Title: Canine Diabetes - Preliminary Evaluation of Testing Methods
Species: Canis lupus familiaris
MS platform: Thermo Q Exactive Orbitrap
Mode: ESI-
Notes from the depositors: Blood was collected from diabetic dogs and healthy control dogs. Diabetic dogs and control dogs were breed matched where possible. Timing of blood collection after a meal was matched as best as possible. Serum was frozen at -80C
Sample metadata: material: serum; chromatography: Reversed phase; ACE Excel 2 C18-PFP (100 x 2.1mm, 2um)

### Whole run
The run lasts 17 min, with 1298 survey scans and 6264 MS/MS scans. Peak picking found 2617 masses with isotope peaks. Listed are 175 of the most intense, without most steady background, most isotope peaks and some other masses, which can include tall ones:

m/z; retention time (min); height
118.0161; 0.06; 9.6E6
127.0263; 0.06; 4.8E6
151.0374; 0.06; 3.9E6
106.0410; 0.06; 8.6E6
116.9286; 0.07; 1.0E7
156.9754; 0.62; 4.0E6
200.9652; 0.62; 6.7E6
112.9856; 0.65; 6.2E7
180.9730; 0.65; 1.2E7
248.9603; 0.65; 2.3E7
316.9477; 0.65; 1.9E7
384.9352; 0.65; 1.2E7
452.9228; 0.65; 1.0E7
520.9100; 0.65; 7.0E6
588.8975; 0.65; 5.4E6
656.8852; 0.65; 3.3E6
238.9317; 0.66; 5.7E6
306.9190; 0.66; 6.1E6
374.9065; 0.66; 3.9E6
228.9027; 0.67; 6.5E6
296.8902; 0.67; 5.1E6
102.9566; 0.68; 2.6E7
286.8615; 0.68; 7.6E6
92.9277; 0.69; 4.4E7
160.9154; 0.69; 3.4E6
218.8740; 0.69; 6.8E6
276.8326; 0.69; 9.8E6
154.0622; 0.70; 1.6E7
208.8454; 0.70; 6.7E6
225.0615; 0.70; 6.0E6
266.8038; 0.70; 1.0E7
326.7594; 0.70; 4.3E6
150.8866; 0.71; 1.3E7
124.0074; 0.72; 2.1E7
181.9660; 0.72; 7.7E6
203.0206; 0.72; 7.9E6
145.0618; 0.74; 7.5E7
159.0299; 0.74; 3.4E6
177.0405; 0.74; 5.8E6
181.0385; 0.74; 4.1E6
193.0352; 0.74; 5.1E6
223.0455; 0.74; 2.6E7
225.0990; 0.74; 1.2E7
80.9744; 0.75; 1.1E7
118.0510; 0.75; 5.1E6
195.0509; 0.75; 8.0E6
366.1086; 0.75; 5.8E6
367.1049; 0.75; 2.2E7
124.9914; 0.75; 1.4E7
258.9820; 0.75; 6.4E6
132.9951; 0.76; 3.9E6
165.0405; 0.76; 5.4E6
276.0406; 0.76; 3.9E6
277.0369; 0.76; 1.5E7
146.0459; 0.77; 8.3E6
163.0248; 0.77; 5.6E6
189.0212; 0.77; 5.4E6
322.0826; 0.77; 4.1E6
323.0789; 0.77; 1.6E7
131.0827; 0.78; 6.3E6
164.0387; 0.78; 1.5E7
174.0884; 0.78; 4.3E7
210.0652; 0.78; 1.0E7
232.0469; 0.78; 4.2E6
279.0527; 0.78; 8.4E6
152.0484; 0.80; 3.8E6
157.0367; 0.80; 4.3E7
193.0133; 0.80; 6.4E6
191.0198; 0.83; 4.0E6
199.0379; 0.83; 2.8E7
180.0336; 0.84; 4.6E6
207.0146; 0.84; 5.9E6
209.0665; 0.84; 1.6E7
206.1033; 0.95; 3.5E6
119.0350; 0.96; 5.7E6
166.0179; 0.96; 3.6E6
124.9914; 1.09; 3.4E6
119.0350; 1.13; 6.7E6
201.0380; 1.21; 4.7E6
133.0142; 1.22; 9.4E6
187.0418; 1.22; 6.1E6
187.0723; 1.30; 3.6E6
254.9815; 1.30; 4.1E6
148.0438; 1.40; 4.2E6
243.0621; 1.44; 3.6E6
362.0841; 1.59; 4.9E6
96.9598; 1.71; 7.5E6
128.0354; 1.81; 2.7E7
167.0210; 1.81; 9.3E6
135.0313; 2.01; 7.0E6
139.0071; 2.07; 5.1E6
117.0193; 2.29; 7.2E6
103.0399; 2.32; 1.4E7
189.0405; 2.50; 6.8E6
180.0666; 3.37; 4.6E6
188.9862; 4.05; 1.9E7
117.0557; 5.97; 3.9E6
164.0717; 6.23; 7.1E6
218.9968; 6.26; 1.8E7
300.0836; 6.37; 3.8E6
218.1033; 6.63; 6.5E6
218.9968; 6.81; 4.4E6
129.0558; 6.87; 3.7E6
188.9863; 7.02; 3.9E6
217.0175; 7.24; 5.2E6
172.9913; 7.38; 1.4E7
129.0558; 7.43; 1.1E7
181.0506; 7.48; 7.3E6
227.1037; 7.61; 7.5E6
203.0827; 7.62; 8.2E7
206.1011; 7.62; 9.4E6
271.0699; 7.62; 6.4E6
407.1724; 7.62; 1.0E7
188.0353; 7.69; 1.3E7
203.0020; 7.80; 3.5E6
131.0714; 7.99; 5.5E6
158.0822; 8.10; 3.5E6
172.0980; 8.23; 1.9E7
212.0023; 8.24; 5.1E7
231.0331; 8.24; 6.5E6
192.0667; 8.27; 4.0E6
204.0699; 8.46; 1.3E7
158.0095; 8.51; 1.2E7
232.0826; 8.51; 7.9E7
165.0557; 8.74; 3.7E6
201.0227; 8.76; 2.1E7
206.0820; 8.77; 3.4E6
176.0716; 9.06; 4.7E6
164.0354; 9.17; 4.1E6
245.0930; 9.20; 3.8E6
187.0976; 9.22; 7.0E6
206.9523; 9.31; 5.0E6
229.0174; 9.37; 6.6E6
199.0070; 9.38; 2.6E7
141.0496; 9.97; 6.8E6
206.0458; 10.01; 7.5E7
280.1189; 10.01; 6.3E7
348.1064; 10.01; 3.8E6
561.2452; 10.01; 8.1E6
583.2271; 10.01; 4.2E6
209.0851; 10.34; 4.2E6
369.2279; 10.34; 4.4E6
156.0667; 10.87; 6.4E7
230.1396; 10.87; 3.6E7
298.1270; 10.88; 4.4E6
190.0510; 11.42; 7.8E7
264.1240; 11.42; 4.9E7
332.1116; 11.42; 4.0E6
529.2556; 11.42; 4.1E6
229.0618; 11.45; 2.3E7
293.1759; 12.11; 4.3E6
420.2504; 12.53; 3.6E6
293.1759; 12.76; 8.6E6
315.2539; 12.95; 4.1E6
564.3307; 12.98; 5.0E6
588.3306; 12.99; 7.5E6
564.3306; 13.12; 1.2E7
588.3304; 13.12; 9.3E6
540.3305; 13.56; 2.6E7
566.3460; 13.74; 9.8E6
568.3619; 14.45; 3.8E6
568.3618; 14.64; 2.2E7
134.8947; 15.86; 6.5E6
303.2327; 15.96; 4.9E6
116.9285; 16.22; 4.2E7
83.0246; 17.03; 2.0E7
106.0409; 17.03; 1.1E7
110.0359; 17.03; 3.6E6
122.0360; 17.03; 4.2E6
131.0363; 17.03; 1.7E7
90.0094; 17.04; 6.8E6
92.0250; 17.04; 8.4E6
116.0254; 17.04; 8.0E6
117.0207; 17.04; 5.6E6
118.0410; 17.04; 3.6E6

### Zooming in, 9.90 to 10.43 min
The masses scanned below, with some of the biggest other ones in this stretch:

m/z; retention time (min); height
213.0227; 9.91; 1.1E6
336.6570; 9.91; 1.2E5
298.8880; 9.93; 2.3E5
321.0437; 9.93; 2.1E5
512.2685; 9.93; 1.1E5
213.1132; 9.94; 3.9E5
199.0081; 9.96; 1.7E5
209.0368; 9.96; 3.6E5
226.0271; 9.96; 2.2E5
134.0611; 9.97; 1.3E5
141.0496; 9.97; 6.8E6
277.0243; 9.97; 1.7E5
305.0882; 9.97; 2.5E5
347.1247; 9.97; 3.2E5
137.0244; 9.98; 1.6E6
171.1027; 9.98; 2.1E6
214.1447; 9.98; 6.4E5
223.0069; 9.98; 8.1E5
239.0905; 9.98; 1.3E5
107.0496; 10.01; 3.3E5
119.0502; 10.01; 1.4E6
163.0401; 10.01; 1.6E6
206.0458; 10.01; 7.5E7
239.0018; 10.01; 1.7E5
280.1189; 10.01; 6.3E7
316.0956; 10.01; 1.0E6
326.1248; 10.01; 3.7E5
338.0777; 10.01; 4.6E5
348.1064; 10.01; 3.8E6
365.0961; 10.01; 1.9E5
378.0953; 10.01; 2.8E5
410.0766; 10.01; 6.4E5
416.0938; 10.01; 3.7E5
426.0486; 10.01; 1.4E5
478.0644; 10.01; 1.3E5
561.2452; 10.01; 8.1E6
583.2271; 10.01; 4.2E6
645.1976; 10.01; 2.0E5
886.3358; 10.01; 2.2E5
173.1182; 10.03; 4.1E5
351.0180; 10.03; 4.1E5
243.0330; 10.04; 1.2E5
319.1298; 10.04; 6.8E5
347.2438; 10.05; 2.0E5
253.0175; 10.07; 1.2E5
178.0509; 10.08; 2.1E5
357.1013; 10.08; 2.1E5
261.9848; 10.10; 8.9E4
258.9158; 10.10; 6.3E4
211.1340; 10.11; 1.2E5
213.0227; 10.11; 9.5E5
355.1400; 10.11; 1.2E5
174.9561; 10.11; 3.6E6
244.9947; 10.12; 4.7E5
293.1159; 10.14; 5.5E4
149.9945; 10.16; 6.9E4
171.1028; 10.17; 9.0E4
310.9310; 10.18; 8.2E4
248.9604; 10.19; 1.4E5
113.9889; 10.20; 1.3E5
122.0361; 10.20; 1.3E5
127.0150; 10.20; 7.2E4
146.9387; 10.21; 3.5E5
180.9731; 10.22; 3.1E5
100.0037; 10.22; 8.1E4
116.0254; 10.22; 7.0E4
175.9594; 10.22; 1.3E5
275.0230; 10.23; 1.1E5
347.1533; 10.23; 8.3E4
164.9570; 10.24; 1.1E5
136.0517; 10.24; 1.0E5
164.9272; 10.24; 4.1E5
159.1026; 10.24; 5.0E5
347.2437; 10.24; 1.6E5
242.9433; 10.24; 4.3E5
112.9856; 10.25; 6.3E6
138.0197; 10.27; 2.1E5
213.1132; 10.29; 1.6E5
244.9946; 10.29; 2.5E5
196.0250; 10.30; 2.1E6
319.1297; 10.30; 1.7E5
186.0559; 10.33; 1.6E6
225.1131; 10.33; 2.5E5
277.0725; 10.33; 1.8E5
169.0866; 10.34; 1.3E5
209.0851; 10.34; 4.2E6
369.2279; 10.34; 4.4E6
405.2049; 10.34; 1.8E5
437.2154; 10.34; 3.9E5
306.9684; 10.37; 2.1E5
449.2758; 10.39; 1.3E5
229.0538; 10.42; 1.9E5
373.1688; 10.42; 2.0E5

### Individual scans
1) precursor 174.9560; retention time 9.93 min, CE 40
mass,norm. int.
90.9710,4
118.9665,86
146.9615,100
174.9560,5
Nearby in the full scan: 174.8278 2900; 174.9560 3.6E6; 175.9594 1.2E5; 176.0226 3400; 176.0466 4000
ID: Likely calcium adduct ion: CaC3H3O6-.

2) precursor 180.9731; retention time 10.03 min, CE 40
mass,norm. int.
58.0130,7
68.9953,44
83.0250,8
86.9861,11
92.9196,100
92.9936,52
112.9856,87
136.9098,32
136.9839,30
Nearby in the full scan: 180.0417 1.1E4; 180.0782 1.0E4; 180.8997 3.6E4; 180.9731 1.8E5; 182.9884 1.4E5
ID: Best ion formula, uncertain: C3HF3NaO4-. This ion alone may not settle the call.
Peak formulas, by exact mass: 68.9953 CF3- loss of C2HNaO4; 86.9861 CHFNaO2- loss of C2F2O2; 112.9856 C2F3O2- loss of CHNaO2; 136.9839 C2HF3NaO2- loss of CO2

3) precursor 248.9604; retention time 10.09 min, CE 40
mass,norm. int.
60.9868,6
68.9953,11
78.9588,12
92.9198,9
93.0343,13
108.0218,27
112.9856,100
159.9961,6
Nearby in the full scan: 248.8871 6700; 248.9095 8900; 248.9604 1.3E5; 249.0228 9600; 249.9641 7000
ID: Likely inorganic or metal-containing ion. This scan alone may not settle the call.

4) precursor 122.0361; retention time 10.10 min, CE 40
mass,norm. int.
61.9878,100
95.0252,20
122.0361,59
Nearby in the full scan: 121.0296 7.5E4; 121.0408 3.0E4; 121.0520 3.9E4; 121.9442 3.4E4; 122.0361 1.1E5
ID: Best ion formula, uncertain: C5H4N3O-. May be an in-source fragment.

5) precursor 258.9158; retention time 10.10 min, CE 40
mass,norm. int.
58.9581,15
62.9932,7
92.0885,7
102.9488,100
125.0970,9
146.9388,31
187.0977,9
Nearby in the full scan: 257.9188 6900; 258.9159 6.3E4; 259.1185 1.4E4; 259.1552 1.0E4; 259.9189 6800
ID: Likely inorganic or metal-containing ion.

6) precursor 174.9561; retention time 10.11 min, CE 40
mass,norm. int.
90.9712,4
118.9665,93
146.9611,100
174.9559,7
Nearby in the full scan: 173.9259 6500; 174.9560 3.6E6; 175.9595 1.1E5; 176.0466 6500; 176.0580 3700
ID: Likely calcium adduct ion: CaC3H3O6-.

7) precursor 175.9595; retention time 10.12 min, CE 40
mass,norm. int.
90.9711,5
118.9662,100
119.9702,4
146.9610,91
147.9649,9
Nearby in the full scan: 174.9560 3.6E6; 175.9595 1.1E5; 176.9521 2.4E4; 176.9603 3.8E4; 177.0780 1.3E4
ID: Likely inorganic or metal-containing ion.

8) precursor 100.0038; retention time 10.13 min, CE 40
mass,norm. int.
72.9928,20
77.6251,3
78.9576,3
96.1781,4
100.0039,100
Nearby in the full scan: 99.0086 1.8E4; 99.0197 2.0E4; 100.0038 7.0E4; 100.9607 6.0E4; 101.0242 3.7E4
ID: Ion C3H2NO3-, likely [M-H]- of C3H3NO3; structure open.
Peak formulas, by exact mass: 72.9928 C2HO3- loss of HCN; 100.0039 C3H2NO3- precursor
Ranked candidates for C3H3NO3 [M-H]-: 2-cyano-2-hydroxyacetic acid, N#CC(O)C(=O)O (in silico), p=16%; 4-hydroxy-2H-1,2-oxazol-5-one, O=c1o[nH]cc1O, p=5%; not listed, p=79%

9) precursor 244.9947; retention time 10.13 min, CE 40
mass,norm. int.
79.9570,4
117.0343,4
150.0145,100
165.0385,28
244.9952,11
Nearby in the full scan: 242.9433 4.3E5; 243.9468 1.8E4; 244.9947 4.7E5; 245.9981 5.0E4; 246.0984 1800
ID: Ion C9H9O4S2-, likely [M-H]- of C9H10O4S2; structure open. Likely class: Organic sulfuric acids and derivatives.
Peak formulas, by exact mass: 150.0145 C8H6OS-•; 165.0385 C9H9OS- loss of SO3; 244.9952 C9H9O4S2- precursor
Ranked candidates for C9H10O4S2 [M-H]-: CSC=Cc1ccc(OS(=O)(=O)O)cc1 (in silico), p=23%; not listed, p=77%

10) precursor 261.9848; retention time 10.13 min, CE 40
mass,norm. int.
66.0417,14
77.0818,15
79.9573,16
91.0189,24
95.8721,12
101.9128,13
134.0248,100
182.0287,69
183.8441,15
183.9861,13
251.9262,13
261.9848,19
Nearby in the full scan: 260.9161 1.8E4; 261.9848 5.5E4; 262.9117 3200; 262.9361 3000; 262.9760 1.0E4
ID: Ion C8H8NO5S2-, likely [M-H]- of C8H9NO5S2; structure open. Likely class: Organic sulfuric acids and derivatives.
Peak formulas, by exact mass: 134.0248 C7H4NO2- loss of CH4O3S2; 182.0287 C8H8NO2S- loss of SO3; 261.9848 C8H8NO5S2- precursor
Ranked candidates for C8H9NO5S2 [M-H]-: CSC(=N)c1ccc(OS(=O)(=O)O)cc1O (in silico), p=15%; not listed, p=85%

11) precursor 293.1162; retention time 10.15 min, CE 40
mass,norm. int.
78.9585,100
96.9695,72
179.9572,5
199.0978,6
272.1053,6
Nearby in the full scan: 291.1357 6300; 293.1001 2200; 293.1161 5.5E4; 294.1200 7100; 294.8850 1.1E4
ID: Best ion formula, uncertain: C12H22O6P-.
Peak formulas, by exact mass: 78.9585 O3P-; 96.9695 H2O4P- loss of C12H20O2

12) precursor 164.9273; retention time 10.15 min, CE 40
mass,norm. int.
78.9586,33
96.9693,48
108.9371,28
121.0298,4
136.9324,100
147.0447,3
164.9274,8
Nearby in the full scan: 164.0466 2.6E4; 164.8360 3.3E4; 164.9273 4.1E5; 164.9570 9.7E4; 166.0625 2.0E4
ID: Likely inorganic or metal-containing ion.

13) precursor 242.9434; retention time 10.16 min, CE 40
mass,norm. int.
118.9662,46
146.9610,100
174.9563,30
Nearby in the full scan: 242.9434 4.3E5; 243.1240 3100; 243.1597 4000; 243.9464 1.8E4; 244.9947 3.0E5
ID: Likely inorganic or metal-containing ion. This scan alone may not settle the call.

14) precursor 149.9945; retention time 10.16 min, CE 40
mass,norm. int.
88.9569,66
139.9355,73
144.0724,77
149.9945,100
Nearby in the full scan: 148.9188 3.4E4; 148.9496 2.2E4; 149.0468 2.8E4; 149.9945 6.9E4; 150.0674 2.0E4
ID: Likely inorganic or metal-containing ion. This scan alone may not settle the call.

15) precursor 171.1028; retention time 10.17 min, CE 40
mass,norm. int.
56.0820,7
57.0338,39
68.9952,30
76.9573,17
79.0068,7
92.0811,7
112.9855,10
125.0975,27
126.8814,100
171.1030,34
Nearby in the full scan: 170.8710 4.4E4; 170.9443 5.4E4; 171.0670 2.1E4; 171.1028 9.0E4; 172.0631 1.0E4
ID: Composition C9H15O3-; not identified further. This scan alone may not settle the call. Much of the strong signal is not assigned to this ion. The spectrum may be mixed.

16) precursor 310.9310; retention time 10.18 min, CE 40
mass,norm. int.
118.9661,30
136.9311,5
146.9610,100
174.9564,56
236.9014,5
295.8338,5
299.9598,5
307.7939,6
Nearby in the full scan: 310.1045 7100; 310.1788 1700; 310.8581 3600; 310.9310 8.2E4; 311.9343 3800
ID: Likely inorganic or metal-containing ion. This scan alone may not settle the call.

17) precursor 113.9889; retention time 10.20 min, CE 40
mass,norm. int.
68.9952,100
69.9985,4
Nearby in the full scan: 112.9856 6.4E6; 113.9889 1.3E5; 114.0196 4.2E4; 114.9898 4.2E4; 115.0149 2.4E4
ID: Likely Trifluoroacetic acid, O=C(O)C(F)(F)F (C2HF3O2, [M-H]-). Likely class: Carboxylic acids and derivatives. The selected precursor is its M+1 isotope peak.

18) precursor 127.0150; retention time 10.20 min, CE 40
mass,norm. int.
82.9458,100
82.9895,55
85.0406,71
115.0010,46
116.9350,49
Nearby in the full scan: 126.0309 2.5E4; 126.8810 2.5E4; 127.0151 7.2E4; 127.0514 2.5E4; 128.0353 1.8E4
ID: Best ion formula, uncertain: C4H3N2O3-. This scan alone may not settle the call. Much of the strong signal is not assigned to this ion. The spectrum may be mixed.

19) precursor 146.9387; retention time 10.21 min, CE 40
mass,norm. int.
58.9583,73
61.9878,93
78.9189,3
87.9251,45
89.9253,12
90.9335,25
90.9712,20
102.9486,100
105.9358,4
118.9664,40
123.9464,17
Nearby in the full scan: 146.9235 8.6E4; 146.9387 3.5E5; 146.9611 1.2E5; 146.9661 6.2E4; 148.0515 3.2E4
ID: Likely inorganic or metal-containing ion.

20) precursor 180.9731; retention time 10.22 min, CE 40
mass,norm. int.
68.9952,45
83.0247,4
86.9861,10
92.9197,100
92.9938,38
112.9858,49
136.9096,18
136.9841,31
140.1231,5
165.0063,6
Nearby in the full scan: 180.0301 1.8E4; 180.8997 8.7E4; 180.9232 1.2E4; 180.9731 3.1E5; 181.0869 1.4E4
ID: Composition C3HF3NaO4-; not identified further. Likely class: Carboxylic acids and derivatives. This ion alone may not settle the call.
Peak formulas, by exact mass: 68.9952 CF3- loss of C2HNaO4; 86.9861 CHFNaO2- loss of C2F2O2; 112.9858 C2F3O2- loss of CHNaO2; 136.9841 C2HF3NaO2- loss of CO2

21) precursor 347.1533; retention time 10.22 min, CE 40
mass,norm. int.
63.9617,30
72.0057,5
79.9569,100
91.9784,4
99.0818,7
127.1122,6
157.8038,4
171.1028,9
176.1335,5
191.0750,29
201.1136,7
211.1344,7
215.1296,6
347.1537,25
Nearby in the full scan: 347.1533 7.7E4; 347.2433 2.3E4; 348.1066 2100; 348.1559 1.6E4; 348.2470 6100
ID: Unassigned.

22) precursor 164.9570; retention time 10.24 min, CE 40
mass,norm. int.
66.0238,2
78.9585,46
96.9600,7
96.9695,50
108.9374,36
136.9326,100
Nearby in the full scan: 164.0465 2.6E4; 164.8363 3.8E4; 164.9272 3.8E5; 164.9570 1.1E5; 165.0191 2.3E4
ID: Likely inorganic or metal-containing ion. The spectrum may be mixed.

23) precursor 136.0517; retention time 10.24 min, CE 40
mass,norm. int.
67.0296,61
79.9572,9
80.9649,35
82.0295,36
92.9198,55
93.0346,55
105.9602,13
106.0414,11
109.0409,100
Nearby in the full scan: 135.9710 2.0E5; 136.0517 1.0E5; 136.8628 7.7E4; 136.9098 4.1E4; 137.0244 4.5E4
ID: Ion C6H6N3O-, likely [M-H]- of C6H7N3O; structure open. The spectrum may be mixed.
Peak formulas, by exact mass: 67.0296 C3H3N2- loss of C3H3NO; 82.0295 C4H4NO- loss of C2H2N2; 106.0414 C5H4N3- loss of CH2O; 109.0409 C5H5N2O- loss of HCN

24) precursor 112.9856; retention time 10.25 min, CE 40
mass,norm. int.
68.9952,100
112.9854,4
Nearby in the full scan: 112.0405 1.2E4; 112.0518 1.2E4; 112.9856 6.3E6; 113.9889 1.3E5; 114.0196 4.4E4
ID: Likely Trifluoroacetic acid, O=C(O)C(F)(F)F (C2HF3O2, [M-H]-). Likely class: Carboxylic acids and derivatives.
Peak formulas, by exact mass: 68.9952 CF3- loss of CO2; 112.9854 C2F3O2- precursor
Ranked candidates for C2HF3O2 [M-H]-: Trifluoroacetic acid, O=C(O)C(F)(F)F, p=81%; not listed, p=19%

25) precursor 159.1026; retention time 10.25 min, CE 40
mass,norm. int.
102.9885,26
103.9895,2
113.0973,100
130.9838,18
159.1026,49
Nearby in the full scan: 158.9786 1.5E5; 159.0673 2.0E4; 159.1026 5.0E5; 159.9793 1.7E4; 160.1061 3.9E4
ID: Best ion formula, uncertain: C8H15O3-.
Peak formulas, by exact mass: 113.0973 C7H13O- loss of CH2O2; 159.1026 C8H15O3- precursor

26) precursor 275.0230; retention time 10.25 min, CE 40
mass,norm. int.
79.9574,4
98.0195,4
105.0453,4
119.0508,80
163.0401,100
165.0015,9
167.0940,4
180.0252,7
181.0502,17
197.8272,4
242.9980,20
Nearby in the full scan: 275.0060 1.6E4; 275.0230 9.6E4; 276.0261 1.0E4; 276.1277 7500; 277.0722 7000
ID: Ion C10H11O7S-, likely [M-H]- of C10H12O7S; structure open. Likely class: Benzene and substituted derivatives.
Peak formulas, by exact mass: 119.0508 C8H7O- loss of C2H4O6S; 163.0401 C9H7O3- loss of CH4O4S; 165.0015 C8H5O2S- loss of C2H6O5; 181.0502 C9H9O4- loss of CH2O3S

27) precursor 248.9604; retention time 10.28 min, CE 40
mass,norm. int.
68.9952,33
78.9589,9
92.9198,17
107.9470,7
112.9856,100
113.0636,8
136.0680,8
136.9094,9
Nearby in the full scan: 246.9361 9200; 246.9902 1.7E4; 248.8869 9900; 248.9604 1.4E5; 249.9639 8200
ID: Likely inorganic or metal-containing ion.

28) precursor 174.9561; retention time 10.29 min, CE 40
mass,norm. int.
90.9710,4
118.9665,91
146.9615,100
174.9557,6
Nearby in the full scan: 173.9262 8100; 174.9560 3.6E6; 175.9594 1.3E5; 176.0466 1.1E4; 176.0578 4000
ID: Likely calcium adduct ion: CaC3H3O6-.

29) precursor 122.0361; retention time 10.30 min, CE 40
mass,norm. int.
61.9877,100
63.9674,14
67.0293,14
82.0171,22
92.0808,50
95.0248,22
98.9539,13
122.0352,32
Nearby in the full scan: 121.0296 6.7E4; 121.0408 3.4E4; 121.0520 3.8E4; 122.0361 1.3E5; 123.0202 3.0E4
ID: Best ion formula, uncertain: C5H4N3O-. May be an in-source fragment.

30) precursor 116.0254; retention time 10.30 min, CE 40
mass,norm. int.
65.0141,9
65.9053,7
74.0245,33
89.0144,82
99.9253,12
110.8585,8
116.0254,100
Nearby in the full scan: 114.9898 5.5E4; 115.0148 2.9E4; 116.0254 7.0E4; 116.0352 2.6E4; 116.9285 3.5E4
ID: Ion C6H2N3-, likely [M-H]- of C6H3N3; structure open.
Ranked candidates for C6H3N3 [M-H]-: prop-1-ene-1,1,3-tricarbonitrile, N#CCC=C(C#N)C#N, p=11%; 1H-pyrrole-3,4-dicarbonitrile, N#Cc1c[nH]cc1C#N, p=4%; 1H-pyrrole-2,3-dicarbonitrile, N#Cc1cc[nH]c1C#N, p=3%; not listed, p=82%

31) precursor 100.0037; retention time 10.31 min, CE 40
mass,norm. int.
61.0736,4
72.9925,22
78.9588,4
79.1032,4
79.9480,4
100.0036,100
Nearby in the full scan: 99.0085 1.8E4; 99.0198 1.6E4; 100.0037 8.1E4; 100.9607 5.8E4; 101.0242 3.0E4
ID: Ion C3H2NO3-, likely [M-H]- of C3H3NO3; structure open. This scan alone may not settle the call.
Peak formulas, by exact mass: 72.9925 C2HO3- loss of HCN; 100.0036 C3H2NO3- precursor
Ranked candidates for C3H3NO3 [M-H]-: 2-cyano-2-hydroxyacetic acid, N#CC(O)C(=O)O (in silico), p=11%; 4-hydroxy-2H-1,2-oxazol-5-one, O=c1o[nH]cc1O, p=3%; not listed, p=86%

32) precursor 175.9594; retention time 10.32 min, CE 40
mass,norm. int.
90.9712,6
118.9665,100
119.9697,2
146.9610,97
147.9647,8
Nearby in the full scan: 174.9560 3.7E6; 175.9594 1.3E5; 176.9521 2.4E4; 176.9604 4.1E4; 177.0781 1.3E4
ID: Likely inorganic or metal-containing ion.

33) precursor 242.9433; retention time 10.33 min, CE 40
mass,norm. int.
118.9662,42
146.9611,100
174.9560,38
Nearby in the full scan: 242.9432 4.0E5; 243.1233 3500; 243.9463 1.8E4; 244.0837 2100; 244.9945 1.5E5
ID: Likely inorganic or metal-containing ion.

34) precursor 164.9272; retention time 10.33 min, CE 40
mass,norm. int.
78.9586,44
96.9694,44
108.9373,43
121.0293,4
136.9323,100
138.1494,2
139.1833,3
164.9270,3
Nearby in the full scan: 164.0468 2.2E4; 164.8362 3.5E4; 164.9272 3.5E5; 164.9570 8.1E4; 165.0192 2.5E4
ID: Likely inorganic or metal-containing ion.

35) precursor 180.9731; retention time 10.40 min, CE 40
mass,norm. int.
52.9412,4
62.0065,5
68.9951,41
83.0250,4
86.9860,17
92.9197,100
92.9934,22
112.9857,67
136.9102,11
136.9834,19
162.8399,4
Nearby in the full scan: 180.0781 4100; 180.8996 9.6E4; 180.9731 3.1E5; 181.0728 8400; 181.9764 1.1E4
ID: Composition C3HF3NaO4-; not identified further. Likely class: Carboxylic acids and derivatives. This ion alone may not settle the call.
Peak formulas, by exact mass: 68.9951 CF3- loss of C2HNaO4; 86.9860 CHFNaO2- loss of C2F2O2; 112.9857 C2F3O2- loss of CHNaO2; 136.9834 C2HF3NaO2- loss of CO2

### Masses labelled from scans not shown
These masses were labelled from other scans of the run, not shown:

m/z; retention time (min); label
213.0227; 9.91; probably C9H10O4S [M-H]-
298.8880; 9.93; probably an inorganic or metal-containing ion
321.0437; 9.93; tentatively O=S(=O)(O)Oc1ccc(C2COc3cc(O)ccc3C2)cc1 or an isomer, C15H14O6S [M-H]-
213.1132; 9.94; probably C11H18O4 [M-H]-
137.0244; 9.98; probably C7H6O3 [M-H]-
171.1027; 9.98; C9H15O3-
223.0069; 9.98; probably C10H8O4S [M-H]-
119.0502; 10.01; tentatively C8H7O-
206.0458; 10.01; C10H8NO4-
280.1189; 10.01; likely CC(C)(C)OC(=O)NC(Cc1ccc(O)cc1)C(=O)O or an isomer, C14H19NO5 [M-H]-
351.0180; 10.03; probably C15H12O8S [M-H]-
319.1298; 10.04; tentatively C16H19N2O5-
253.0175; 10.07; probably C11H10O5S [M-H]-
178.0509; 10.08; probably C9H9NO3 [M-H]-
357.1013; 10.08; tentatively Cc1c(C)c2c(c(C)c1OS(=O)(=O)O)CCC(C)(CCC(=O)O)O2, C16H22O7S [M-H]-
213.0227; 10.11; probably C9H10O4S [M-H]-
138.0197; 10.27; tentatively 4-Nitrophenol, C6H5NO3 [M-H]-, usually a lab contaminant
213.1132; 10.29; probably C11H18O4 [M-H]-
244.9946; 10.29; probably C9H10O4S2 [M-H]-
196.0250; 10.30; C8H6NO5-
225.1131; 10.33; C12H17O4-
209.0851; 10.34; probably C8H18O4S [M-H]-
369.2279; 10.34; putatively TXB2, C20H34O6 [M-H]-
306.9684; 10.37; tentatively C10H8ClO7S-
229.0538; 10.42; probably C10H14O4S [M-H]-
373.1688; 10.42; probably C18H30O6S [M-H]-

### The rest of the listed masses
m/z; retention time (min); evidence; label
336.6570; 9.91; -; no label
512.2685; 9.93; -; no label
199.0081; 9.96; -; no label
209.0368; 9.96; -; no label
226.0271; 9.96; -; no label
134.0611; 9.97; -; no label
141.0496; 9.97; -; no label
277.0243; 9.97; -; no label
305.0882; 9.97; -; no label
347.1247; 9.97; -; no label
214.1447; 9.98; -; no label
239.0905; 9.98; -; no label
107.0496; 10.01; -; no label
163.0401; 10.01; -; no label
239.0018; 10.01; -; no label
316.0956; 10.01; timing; probably [M+Cl]- of the molecule that gives 280.1189 (likely CC(C)(C)OC(=O)NC(Cc1ccc(O)cc1)C(=O)O or an isomer)
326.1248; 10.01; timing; probably [M+HCOO]- of the molecule that gives 280.1189 (likely CC(C)(C)OC(=O)NC(Cc1ccc(O)cc1)C(=O)O or an isomer)
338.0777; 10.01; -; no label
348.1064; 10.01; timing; probably [M-H+HCOONa]- of the molecule that gives 280.1189 (likely CC(C)(C)OC(=O)NC(Cc1ccc(O)cc1)C(=O)O or an isomer)
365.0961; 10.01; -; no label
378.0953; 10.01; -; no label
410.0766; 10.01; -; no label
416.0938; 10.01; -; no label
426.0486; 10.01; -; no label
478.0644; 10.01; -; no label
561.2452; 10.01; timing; probably [2M-H]- of the molecule that gives 280.1189 (likely CC(C)(C)OC(=O)NC(Cc1ccc(O)cc1)C(=O)O or an isomer)
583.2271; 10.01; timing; probably [2M+Na-2H]- of the molecule that gives 280.1189 (likely CC(C)(C)OC(=O)NC(Cc1ccc(O)cc1)C(=O)O or an isomer)
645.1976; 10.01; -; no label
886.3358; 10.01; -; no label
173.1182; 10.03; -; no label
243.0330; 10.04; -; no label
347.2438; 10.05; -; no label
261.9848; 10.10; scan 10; probably C8H9NO5S2 [M-H]-
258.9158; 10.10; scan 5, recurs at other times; probably an inorganic or metal-containing ion (perhaps background, or a peak's tail)
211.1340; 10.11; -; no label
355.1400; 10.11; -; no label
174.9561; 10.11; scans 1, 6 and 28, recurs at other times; probably a calcium adduct ion (perhaps background, or a peak's tail)
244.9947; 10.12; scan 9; probably C9H10O4S2 [M-H]-
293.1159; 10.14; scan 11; tentatively C12H22O6P-
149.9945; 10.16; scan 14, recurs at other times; probably an inorganic or metal-containing ion (perhaps background, or a peak's tail)
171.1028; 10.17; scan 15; probably C9H15O3- (the spectrum may be mixed)
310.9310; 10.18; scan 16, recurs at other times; probably an inorganic or metal-containing ion (perhaps background, or a peak's tail)
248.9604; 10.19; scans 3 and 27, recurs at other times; probably an inorganic or metal-containing ion (perhaps background, or a peak's tail)
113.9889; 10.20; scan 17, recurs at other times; perhaps an isotope peak of C2F3O2- (perhaps background, or a peak's tail)
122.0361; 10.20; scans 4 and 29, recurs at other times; tentatively C5H4N3O- (perhaps background, or a peak's tail)
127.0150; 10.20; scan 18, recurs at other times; tentatively C4H3N2O3- (the spectrum may be mixed) (perhaps background, or a peak's tail)
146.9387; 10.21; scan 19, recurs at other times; probably an inorganic or metal-containing ion (perhaps background, or a peak's tail)
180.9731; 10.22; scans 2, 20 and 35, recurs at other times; tentatively C3HF3NaO4- (perhaps background, or a peak's tail)
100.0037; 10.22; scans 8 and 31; probably C3H3NO3 [M-H]-
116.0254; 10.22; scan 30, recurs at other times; probably C6H3N3 [M-H]- (perhaps background, or a peak's tail)
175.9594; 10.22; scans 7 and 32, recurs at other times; probably an inorganic or metal-containing ion (perhaps background, or a peak's tail)
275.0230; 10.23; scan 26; probably C10H12O7S [M-H]-
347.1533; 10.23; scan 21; no label
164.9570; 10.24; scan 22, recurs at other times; probably an inorganic or metal-containing ion (perhaps background, or a peak's tail)
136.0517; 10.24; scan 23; probably C6H7N3O [M-H]- (the spectrum may be mixed)
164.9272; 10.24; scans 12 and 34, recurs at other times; probably an inorganic or metal-containing ion (perhaps background, or a peak's tail)
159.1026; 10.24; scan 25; tentatively C8H15O3-
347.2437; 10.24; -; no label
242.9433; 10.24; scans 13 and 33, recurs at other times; probably an inorganic or metal-containing ion (perhaps background, or a peak's tail)
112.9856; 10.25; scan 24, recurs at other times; likely Trifluoroacetic acid, C2HF3O2 [M-H]-, usually a lab contaminant (perhaps background, or a peak's tail)
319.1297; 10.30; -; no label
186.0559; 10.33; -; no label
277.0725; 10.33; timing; probably [M-H+HCOONa]- of the molecule that gives 209.0851 (C8H18O4S)
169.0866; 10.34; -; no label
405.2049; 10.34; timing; probably [M+Cl]- of the molecule that gives 369.2279 (putatively TXB2)
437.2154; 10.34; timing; probably [M-H+HCOONa]- of the molecule that gives 369.2279 (putatively TXB2)
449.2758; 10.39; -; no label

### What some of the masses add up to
- At 10.01 min, 6 masses probably come from one molecule, likely CC(C)(C)OC(=O)NC(Cc1ccc(O)cc1)C(=O)O or an isomer (C14H19NO5): 280.1189 [M-H]-, 326.1248 [M+HCOO]-, 316.0956 [M+Cl]-, 348.1064 [M-H+HCOONa]-, 561.2452 [2M-H]- and 583.2271 [2M+Na-2H]-.
- At 10.34 min, 3 masses probably come from one molecule, putatively TXB2 (C20H34O6): 369.2279 [M-H]-, 405.2049 [M+Cl]- and 437.2154 [M-H+HCOONa]-.
- At 10.34 min, 2 masses probably come from one molecule, C8H18O4S: 209.0851 [M-H]- and 277.0725 [M-H+HCOONa]-.